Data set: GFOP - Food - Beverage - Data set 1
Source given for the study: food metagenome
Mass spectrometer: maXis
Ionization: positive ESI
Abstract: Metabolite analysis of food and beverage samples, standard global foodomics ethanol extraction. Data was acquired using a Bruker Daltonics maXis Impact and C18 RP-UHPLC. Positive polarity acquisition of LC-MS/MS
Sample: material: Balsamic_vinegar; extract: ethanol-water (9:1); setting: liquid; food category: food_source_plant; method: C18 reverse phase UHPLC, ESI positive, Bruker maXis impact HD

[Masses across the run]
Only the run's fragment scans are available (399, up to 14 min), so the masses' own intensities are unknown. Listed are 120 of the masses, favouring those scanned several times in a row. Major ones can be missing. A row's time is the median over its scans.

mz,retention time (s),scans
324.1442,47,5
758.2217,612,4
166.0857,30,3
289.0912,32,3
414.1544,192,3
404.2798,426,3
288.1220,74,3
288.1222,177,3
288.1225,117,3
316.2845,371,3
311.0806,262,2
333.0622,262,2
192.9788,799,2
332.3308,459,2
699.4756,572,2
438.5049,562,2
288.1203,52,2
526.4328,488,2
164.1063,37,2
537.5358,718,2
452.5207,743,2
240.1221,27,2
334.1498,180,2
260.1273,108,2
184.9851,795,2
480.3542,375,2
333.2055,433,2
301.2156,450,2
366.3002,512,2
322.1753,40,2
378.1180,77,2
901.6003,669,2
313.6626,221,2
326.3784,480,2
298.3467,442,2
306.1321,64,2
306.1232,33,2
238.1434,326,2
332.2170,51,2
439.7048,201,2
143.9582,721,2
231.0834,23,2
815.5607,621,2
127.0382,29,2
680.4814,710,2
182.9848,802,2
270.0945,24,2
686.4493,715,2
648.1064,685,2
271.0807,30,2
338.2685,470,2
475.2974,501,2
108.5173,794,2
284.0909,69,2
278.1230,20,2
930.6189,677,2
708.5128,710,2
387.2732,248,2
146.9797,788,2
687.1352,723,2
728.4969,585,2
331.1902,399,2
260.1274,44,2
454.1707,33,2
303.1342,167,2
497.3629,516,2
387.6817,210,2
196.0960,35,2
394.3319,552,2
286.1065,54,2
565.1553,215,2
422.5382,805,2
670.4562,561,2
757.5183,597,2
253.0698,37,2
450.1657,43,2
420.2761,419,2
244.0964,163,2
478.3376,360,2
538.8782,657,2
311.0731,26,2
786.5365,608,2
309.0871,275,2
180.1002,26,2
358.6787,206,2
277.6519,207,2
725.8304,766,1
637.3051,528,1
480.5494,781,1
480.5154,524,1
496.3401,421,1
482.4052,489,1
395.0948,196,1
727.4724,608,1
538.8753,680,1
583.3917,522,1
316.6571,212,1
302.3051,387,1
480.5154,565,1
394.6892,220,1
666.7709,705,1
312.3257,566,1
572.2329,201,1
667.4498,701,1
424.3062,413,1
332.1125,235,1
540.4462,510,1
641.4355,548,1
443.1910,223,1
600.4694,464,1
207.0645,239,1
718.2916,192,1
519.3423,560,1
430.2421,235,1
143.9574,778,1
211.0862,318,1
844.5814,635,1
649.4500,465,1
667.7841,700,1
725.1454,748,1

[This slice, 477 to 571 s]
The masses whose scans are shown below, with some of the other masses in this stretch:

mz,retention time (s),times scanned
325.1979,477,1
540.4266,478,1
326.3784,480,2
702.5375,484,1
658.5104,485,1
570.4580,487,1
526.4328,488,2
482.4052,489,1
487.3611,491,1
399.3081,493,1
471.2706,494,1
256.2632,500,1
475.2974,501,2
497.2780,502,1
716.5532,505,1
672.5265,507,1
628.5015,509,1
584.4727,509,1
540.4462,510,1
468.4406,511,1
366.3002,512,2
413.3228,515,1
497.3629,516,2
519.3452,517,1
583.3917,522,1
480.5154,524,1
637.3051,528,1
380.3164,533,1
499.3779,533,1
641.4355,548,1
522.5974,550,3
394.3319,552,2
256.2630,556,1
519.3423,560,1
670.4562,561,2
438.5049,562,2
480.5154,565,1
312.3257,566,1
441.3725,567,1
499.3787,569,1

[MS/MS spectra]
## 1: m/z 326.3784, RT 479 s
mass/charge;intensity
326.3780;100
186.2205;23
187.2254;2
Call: The ion is C22H48N+. A better scan would help confirm this.
Peak assignments:
  m/z 326.3780 precursor
  m/z 186.2205 C12H28N+ loss of C10H20

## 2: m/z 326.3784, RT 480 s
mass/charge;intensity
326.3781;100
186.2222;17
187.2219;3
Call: The ion is C22H48N+. A better scan would help confirm this.

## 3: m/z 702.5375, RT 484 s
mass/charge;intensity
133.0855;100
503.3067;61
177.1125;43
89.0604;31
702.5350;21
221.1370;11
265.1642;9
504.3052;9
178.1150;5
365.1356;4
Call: Tentative composition C35H76NO12+.
Peak assignments:
  m/z 702.5350 precursor
  m/z 503.3067 C22H47O12+ loss of C13H29N
  m/z 265.1642 C12H25O6+
  m/z 221.1370 C10H21O5+
  m/z 133.0855 C6H13O3+
Ranked candidates for C35H72O12 [M+NH4]+:
  CCCCCCCCCCCCCOCCOCCOCCOCCOCCOCCOCCOCCOCCOCCOCCO: 0.26
  CCCCCCCCCCCC(C)OCCOCCOCCOCCOCCOCCOCCOCCOCCOCCOCCO (in silico): 0.04
  not listed: 0.70

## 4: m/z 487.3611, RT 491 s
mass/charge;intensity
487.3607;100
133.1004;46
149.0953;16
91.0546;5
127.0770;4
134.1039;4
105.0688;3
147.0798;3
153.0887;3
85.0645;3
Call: Likely formula C25H52O7 ([M+Na]+, ion C25H52NaO7+). This ion alone may not settle the call.
Peak assignments:
  m/z 487.3607 precursor
  m/z 153.0887 C7H14NaO2+
  m/z 149.0953 C10H13O+
  m/z 147.0798 C10H11O+
  m/z 133.1004 C10H13+
  m/z 105.0688 C8H9+
  m/z 91.0546 C7H7+
  m/z 85.0645 C5H9O+

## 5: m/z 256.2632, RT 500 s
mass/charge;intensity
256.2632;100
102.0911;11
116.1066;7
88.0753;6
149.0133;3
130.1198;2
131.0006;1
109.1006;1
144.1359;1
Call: [M+H]+ of C16H33NO; probably Palmitamide, CCCCCCCCCCCCCCCC(N)=O or a near isomer.
Peak assignments:
  m/z 256.2632 precursor
  m/z 116.1066 C6H14NO+ loss of C10H20
  m/z 109.1006 C8H13+
  m/z 102.0911 C5H12NO+ loss of C11H22
  m/z 88.0753 C4H10NO+ loss of C12H24

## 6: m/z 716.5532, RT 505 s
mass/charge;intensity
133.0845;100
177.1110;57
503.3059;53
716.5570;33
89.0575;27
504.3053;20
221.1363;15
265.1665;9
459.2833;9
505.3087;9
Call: Tentative composition C36H78NO12+.
Peak assignments:
  m/z 716.5570 precursor
  m/z 503.3059 C22H47O12+
  m/z 221.1363 C10H21O5+
  m/z 177.1110 C8H17O4+
  m/z 133.0845 C6H13O3+
Ranked candidates for C36H74O12 [M+NH4]+:
  CCCCCCCCCCCCCCOCCOCCOCCOCCOCCOCCOCCOCCOCCOCCOCCO: 0.24
  not listed: 0.76

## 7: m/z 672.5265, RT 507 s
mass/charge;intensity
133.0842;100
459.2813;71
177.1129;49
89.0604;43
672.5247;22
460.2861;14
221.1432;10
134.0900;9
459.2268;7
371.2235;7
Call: Tentative composition C34H74NO11+. A better scan would help confirm this.

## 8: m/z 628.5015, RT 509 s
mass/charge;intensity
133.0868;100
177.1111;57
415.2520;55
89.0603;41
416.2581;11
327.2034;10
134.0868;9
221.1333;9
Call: Tentative composition C32H70NO10+. A better scan would help confirm this.
Peak assignments:
  m/z 415.2520 C18H39O10+
  m/z 177.1111 C8H17O4+
  m/z 89.0603 C4H9O2+

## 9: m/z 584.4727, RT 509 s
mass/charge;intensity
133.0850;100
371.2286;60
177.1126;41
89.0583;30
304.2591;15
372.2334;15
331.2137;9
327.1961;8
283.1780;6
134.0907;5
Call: The ion is C30H66NO9+. A better scan would help confirm this.

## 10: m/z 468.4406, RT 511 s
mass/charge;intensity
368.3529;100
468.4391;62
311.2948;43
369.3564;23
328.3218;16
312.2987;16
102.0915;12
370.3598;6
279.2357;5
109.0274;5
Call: Tentative composition C29H58NO3+. The call may need more than this one scan.

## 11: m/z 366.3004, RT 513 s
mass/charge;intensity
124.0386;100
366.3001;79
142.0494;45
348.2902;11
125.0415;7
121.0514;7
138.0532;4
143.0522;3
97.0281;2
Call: Likely formula C22H39NO3 ([M+H]+, ion C22H40NO3+).
Peak assignments:
  m/z 366.3001 precursor
  m/z 348.2902 C22H38NO2+ loss of H2O
  m/z 142.0494 C6H8NO3+
  m/z 124.0386 C6H6NO2+

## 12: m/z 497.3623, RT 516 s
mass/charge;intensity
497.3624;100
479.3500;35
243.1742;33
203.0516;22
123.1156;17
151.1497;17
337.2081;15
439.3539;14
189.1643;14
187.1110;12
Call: Tentative composition C32H49O4+.
Peak assignments:
  m/z 497.3624 precursor
  m/z 479.3500 C32H47O3+ loss of H2O
  m/z 439.3539 C30H47O2+ loss of C2H2O2
  m/z 243.1742 C17H23O+
  m/z 187.1110 C13H15O+
  m/z 123.1156 C9H15+

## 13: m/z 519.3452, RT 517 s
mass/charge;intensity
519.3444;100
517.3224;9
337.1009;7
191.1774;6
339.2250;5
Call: Tentative composition C32H48NaO4+. This ion alone may not settle the call.

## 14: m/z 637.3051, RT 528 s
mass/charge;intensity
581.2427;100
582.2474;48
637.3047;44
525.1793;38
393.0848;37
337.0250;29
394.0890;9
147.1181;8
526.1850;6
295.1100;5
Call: Tentative composition C33H51O8P2+.
Peak assignments:
  m/z 637.3047 precursor
  m/z 581.2427 C29H43O8P2+ loss of C4H8
  m/z 525.1793 C25H35O8P2+ loss of C8H16
  m/z 393.0848 C15H23O8P2+
  m/z 337.0250 C18H10O5P+
  m/z 295.1100 C22H15O+
Ranked candidates for C33H50O8P2 [M+H]+:
  CC(C)(C)c1ccc(OP2(=O)OCC3(CO2)COP(=O)(Oc2ccc(C(C)(C)C)cc2C(C)(C)C)OC3)c(C(C)(C)C)c1: 0.47
  not listed: 0.53

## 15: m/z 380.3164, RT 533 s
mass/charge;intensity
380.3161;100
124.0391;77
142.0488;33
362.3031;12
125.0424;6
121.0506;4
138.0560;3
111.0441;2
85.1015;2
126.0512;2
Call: By mass alone: 142.0488 C6H8NO3+, 124.0391 C6H6NO2+. No formula scored well. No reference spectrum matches.

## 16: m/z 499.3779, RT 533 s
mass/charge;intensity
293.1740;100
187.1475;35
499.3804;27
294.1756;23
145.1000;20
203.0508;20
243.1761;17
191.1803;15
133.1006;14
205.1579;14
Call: The ion is C32H51O4+.
Peak assignments:
  m/z 499.3804 precursor
  m/z 293.1740 C17H25O4+
  m/z 205.1579 C14H21O+
  m/z 187.1475 C14H19+
  m/z 145.1000 C11H13+
  m/z 133.1006 C10H13+

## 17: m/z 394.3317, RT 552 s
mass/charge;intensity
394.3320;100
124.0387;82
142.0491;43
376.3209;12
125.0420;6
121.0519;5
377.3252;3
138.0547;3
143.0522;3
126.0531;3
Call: Tentative composition C24H44NO3+.
Peak assignments:
  m/z 394.3320 precursor
  m/z 376.3209 C24H42NO2+ loss of H2O
  m/z 142.0491 C6H8NO3+
  m/z 124.0387 C6H6NO2+

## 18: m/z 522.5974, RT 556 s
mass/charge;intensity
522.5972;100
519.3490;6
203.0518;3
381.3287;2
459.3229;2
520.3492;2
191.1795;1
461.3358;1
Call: Tentative composition C36H76N+.

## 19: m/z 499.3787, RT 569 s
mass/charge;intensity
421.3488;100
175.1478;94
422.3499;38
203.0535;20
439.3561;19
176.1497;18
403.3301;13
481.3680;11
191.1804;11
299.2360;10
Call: Losses from the precursor: H2O to 481.3680, C2H4O2 to 439.3561. No formula scored well. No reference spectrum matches.

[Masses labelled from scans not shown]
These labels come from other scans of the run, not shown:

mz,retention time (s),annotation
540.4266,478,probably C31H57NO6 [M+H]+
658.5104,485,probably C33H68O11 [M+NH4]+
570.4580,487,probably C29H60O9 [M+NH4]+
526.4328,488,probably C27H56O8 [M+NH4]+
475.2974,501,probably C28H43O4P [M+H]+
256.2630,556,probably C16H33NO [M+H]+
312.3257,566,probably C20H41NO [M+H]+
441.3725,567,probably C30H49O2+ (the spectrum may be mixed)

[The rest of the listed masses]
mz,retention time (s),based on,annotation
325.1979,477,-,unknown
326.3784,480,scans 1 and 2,probably C22H48N+
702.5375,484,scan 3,tentatively C35H76NO12+
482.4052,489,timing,probably [M+NH4]+ of the molecule that gives 487.3611 (C25H52O7)
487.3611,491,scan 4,probably C25H52O7 [M+Na]+
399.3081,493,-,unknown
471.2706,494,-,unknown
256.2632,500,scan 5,"likely Palmitamide or an isomer, C16H33NO [M+H]+, usually a lab contaminant"
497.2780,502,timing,probably [M+Na]+ of the molecule that gives 475.2974 (C28H43O4P)
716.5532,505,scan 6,tentatively C36H78NO12+
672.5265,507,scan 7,tentatively C34H74NO11+
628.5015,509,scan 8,tentatively C32H70NO10+
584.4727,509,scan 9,probably C30H66NO9+
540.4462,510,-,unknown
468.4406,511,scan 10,tentatively C29H58NO3+
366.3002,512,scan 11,probably C22H39NO3 [M+H]+
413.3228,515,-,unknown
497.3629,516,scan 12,tentatively C32H49O4+
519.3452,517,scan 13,tentatively C32H48NaO4+
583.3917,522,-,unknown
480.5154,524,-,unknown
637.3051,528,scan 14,tentatively C33H51O8P2+
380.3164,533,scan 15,unknown
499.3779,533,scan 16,C32H51O4+
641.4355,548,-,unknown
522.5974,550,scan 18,tentatively C36H76N+
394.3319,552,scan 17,tentatively C24H44NO3+
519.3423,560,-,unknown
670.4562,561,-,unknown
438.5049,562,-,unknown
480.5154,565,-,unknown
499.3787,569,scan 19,unknown

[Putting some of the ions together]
- At 491 s, 2 masses probably come from one molecule, C25H52O7: 487.3611 [M+Na]+ and 482.4052 [M+NH4]+.
- At 501 s, 2 masses probably come from one molecule, C28H43O4P: 475.2974 [M+H]+ and 497.2780 [M+Na]+.